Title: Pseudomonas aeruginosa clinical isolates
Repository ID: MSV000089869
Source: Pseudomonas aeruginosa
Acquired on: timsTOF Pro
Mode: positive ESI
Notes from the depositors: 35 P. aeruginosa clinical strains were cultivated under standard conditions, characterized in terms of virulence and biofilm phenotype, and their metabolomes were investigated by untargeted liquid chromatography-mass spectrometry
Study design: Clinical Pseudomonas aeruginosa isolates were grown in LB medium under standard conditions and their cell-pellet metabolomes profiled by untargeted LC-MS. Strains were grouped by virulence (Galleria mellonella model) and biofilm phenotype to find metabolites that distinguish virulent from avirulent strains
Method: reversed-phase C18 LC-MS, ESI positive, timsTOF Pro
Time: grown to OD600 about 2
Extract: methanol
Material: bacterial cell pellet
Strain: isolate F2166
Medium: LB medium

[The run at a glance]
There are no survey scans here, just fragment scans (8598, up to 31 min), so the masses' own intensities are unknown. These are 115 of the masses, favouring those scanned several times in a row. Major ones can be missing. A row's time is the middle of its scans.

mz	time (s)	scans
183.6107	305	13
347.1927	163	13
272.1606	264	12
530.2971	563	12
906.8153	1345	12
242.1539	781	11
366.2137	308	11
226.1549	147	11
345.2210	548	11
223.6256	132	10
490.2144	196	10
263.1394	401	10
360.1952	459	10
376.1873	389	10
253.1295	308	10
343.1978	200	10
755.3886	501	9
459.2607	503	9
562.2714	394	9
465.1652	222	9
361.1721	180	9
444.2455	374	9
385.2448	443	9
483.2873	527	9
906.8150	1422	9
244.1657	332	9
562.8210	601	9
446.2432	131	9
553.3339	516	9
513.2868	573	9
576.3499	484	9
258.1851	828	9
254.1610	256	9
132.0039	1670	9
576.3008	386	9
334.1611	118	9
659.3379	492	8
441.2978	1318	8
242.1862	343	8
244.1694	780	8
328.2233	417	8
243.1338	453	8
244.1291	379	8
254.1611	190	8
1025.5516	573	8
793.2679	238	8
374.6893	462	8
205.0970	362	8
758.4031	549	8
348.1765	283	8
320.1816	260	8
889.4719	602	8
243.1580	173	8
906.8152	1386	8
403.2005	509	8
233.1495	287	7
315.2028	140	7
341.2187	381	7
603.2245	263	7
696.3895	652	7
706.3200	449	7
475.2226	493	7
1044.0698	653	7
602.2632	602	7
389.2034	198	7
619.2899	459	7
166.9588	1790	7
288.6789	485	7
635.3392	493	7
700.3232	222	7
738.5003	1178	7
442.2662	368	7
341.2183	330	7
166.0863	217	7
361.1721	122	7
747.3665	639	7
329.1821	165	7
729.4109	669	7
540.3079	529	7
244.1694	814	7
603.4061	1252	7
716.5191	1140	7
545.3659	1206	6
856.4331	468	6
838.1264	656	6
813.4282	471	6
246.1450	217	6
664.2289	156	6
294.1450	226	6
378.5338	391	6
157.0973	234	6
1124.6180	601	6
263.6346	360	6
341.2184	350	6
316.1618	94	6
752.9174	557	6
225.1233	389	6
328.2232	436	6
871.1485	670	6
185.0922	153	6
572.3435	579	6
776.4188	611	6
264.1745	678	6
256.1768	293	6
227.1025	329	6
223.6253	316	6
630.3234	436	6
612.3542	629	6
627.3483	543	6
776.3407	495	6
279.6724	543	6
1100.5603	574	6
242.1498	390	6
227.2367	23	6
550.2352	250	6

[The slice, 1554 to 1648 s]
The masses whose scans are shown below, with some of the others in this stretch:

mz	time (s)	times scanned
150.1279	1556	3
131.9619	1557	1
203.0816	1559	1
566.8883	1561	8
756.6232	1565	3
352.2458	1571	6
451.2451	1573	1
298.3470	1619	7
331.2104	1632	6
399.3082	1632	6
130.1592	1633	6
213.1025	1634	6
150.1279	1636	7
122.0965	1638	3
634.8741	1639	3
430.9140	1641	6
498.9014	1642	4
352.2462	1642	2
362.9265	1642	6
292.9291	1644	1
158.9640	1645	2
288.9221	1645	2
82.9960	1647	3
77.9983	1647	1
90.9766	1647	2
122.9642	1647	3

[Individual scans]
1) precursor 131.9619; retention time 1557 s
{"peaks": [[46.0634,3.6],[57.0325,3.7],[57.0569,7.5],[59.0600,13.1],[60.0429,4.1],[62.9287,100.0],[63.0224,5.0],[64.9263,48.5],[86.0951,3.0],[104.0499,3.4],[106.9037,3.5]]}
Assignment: Likely inorganic or metal-containing ion.

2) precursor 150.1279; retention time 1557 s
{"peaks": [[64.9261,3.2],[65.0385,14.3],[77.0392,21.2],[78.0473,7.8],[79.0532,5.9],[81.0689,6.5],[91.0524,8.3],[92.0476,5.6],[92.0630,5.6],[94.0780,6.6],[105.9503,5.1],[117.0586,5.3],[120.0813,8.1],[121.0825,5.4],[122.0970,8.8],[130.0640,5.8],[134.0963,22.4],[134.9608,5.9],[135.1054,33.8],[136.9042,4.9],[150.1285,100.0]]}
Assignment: Composition C10H16N+; not identified further.
Peak assignments:
- m/z 150.1285 precursor
- m/z 134.0963 C9H12N+ (loss of CH4)
- m/z 122.0970 C8H12N+ (loss of C2H4)
- m/z 120.0813 C8H10N+ (loss of C2H6)
- m/z 92.0630 C7H8+•
- m/z 78.0473 C6H6+•
- m/z 77.0392 C6H5+ (loss of C4H11N)
- m/z 65.0385 C5H5+ (loss of C5H11N)

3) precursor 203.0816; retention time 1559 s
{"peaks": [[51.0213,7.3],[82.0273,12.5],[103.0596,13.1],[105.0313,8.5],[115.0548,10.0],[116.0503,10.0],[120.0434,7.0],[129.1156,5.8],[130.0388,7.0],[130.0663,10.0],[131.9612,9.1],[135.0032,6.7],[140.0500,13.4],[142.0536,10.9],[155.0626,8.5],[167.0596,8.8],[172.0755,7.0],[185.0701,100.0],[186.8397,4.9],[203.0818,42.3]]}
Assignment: [M+H]+ of C11H10N2O2, probably Vasicinone, O=c1c2ccccc2nc2n1CCC2O.

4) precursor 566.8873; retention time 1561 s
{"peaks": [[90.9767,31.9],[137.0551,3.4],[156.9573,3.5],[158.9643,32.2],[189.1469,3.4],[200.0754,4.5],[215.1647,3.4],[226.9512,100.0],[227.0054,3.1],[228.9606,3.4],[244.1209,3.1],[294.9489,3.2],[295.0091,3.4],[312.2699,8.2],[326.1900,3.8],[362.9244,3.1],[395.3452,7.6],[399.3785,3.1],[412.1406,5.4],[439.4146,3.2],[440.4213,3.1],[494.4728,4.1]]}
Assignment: Likely salt cluster ion.

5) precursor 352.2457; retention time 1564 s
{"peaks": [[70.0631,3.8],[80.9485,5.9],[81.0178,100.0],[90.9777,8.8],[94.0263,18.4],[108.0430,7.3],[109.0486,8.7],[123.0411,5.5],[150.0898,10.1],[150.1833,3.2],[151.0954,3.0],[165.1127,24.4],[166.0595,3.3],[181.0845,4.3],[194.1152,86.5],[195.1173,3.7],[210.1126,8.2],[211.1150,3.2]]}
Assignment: Likely formula C18H35NO4 ([M+Na]+, ion C18H35NNaO4+).
Peak assignments:
- m/z 194.1152 C9H17NNaO2+
- m/z 181.0845 C8H14NaO3+
- m/z 165.1127 C7H17O4+
- m/z 150.0898 C7H13NNaO+
- m/z 123.0411 C5H8NaO2+
- m/z 108.0430 C4H7NNaO+
- m/z 94.0263 C3H5NNaO+
Candidates for C18H35NO4 [M+Na]+, with the chance of each:
- CCCCCCCCC1OOC(CCCCCCCC(N)=O)O1 (in silico), p=0.19
- not listed, p=0.81

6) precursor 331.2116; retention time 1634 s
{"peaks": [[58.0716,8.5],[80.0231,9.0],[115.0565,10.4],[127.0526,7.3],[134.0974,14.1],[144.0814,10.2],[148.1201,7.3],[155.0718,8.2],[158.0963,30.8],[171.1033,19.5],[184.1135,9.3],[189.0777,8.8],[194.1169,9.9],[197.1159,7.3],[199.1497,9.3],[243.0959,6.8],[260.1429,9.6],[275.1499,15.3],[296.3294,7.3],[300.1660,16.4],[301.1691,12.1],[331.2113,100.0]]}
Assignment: Losses from the precursor: C4H8 to 275.1499. Fragments with one fitting formula: 158.0963 C11H12N+, 144.0814 C10H10N+.

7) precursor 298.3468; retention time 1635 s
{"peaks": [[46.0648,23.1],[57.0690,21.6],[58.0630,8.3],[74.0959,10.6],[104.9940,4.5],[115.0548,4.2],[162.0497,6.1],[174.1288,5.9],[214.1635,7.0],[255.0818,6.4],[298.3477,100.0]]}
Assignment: Composition C20H44N+; not identified further. Likely class: Organonitrogen compounds.
Peak assignments:
- m/z 298.3477 precursor
- m/z 74.0959 C4H12N+
- m/z 57.0690 C4H9+
- m/z 46.0648 C2H8N+

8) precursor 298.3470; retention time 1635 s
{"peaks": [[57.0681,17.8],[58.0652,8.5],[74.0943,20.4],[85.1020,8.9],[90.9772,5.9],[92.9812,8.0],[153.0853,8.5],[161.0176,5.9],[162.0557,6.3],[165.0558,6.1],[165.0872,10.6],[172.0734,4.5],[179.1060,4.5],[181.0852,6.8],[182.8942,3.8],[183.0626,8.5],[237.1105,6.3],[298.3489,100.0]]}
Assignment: Fragments with one fitting formula: 85.1020 C6H13+, 58.0652 C3H8N+.

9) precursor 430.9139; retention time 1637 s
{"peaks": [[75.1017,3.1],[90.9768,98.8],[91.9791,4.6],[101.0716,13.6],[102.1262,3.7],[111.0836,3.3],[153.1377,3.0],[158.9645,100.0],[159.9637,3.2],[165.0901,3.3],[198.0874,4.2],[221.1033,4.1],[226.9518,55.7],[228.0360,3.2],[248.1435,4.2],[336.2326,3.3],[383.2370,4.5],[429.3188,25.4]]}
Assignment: Likely salt cluster ion.

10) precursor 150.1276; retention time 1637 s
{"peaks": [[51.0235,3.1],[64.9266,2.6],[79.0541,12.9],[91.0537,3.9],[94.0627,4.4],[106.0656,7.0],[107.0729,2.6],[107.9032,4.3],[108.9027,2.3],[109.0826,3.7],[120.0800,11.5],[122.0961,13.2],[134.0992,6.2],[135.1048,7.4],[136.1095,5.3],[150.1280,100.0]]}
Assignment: Composition C10H16N+; not identified further.
Peak assignments:
- m/z 150.1280 precursor
- m/z 135.1048 C9H13N+•
- m/z 122.0961 C8H12N+ (loss of C2H4)
- m/z 120.0800 C8H10N+ (loss of C2H6)
- m/z 107.0729 C7H9N+•
- m/z 106.0656 C7H8N+ (loss of C3H8)
- m/z 91.0537 C7H7+ (loss of C3H9N)
- m/z 79.0541 C6H7+ (loss of C4H9N)
- m/z 51.0235 C4H3+ (loss of C6H13N)

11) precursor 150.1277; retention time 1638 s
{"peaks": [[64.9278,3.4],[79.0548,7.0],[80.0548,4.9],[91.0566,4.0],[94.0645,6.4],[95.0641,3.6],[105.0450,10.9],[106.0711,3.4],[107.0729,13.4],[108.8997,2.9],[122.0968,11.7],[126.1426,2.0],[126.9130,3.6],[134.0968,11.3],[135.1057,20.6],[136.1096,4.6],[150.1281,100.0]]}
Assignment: Composition C10H16N+; not identified further. This scan alone may not settle the call.

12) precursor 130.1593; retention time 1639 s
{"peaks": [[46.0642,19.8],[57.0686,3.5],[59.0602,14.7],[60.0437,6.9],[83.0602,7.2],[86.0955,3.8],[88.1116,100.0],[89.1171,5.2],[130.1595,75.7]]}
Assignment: Composition C8H20N+; not identified further.
Peak assignments:
- m/z 130.1595 precursor
- m/z 88.1116 C5H14N+ (loss of C3H6)
- m/z 46.0642 C2H8N+ (loss of C6H12)

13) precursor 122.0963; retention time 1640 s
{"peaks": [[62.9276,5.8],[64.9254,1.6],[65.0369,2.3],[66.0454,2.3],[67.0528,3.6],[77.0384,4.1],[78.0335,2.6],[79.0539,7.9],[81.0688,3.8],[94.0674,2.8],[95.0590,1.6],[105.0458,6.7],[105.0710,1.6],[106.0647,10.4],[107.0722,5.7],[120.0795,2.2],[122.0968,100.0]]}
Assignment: Composition C8H12N+; not identified further. This scan alone may not settle the call.

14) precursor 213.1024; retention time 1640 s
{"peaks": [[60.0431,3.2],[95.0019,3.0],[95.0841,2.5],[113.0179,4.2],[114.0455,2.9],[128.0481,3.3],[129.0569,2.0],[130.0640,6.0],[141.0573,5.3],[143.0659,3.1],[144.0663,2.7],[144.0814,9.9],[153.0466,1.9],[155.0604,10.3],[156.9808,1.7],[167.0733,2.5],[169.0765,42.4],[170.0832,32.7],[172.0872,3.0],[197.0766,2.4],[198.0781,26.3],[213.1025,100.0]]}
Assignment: Formula C13H12N2O, ion [M+H]+. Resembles Harmine (COc1ccc2c(c1)[nH]c1c(C)nccc12) but not peak for peak; possibly an isomer. (Harmala alkaloids).
Peak assignments:
- m/z 213.1025 precursor
- m/z 198.0781 C12H10N2O+•
- m/z 170.0832 C11H10N2+•
- m/z 169.0765 C11H9N2+ (loss of C2H4O)
- m/z 155.0604 C10H7N2+ (loss of C3H6O)
- m/z 144.0814 C10H10N+ (loss of C3H3NO)

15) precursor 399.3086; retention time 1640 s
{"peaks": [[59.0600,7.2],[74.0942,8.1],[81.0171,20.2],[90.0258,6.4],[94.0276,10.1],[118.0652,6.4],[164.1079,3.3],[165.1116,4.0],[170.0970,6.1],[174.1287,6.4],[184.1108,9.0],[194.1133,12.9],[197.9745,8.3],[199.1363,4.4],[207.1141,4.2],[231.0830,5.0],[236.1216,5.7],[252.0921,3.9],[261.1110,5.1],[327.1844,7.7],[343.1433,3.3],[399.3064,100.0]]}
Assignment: Fragments with one fitting formula: 174.1287 C12H16N+, 170.0970 C12H12N+, 164.1079 C10H14NO+, 118.0652 C8H8N+, 59.0600 C2H7N2+.

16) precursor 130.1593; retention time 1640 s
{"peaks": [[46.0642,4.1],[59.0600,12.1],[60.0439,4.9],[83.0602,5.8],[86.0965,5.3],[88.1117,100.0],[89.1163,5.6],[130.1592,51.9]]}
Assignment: Composition C8H20N+; not identified further. Likely class: Organonitrogen compounds.
Peak assignments:
- m/z 130.1592 precursor
- m/z 88.1117 C5H14N+ (loss of C3H6)
- m/z 86.0965 C5H12N+ (loss of C3H8)
- m/z 46.0642 C2H8N+ (loss of C6H12)

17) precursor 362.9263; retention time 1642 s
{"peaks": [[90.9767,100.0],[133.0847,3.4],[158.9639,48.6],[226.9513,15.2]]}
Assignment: Likely salt cluster ion.

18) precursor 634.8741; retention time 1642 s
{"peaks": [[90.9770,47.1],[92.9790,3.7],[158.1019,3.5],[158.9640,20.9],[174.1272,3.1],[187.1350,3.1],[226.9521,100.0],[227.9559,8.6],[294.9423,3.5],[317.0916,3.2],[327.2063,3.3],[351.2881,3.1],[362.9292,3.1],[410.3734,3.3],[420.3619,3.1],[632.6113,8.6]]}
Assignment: Likely salt cluster ion.

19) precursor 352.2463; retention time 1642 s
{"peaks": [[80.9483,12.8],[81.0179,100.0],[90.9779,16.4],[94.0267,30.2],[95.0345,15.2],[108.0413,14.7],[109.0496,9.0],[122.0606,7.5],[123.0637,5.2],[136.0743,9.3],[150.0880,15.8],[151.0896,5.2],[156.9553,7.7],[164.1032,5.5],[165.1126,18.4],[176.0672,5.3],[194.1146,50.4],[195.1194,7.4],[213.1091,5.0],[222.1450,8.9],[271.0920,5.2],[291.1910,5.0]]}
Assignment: Likely formula C18H35NO4 ([M+Na]+, ion C18H35NNaO4+).
Peak assignments:
- m/z 213.1091 C9H18NaO4+
- m/z 194.1146 C9H17NNaO2+
- m/z 165.1126 C7H17O4+
- m/z 136.0743 C6H11NNaO+
- m/z 122.0606 C7H8NO+
- m/z 109.0496 C3H9O4+
- m/z 108.0413 C4H7NNaO+
- m/z 95.0345 C2H7O4+
- m/z 94.0267 C3H5NNaO+
Candidates for C18H35NO4 [M+Na]+, with the chance of each:
- CCCCCCCCC1OOC(CCCCCCCC(N)=O)O1 (in silico), p=0.19
- not listed, p=0.81

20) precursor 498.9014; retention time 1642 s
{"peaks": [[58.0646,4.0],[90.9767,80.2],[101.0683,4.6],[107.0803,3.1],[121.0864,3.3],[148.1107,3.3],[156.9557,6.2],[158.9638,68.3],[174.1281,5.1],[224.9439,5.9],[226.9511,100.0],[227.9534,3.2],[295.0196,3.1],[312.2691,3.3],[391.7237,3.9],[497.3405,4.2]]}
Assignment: Likely salt cluster ion.

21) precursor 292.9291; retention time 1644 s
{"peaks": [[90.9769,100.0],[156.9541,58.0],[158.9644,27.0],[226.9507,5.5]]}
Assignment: Likely inorganic or metal-containing ion.

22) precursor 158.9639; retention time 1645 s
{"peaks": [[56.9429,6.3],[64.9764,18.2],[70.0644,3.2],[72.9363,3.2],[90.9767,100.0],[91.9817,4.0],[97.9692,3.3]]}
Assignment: Likely salt cluster ion. This scan alone may not settle the call.

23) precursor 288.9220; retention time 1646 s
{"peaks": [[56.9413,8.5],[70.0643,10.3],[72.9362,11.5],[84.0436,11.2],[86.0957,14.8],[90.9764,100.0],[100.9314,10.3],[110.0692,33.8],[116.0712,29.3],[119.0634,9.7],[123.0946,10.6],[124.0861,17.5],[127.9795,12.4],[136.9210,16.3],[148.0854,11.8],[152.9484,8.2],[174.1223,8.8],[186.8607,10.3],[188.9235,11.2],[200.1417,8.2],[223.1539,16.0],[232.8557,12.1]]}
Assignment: Not annotated.

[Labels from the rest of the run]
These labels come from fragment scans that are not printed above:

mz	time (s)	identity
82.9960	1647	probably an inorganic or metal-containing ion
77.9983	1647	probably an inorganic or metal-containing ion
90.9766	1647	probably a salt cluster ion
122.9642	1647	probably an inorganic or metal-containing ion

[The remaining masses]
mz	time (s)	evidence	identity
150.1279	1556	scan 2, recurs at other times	C10H16N+ (perhaps background, or a peak's tail)
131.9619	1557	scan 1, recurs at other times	probably an inorganic or metal-containing ion (perhaps background, or a peak's tail)
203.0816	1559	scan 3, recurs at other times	likely Vasicinone, C11H10N2O2 [M+H]+ (perhaps background, or a peak's tail)
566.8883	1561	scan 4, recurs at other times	probably a salt cluster ion (perhaps background, or a peak's tail)
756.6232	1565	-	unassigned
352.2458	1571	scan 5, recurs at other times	probably C18H35NO4 [M+Na]+ (perhaps background, or a peak's tail)
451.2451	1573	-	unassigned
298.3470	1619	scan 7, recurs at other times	C20H44N+ (perhaps background, or a peak's tail)
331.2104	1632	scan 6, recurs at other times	unassigned (perhaps background, or a peak's tail)
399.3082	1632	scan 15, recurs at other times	unassigned (perhaps background, or a peak's tail)
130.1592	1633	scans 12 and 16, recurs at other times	C8H20N+ (perhaps background, or a peak's tail)
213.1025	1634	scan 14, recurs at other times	tentatively Harmine or an isomer, C13H12N2O [M+H]+ (perhaps background, or a peak's tail)
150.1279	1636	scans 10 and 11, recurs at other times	C10H16N+ (perhaps background, or a peak's tail)
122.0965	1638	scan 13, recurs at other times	probably C8H12N+ (perhaps background, or a peak's tail)
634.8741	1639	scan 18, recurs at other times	probably a salt cluster ion (perhaps background, or a peak's tail)
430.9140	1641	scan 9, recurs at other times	probably a salt cluster ion (perhaps background, or a peak's tail)
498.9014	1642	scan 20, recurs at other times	probably a salt cluster ion (perhaps background, or a peak's tail)
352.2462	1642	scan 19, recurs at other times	probably C18H35NO4 [M+Na]+ (perhaps background, or a peak's tail)
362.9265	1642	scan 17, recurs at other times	probably a salt cluster ion (perhaps background, or a peak's tail)
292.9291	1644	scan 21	probably an inorganic or metal-containing ion
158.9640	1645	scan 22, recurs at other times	probably a salt cluster ion (perhaps background, or a peak's tail)
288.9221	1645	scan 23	unassigned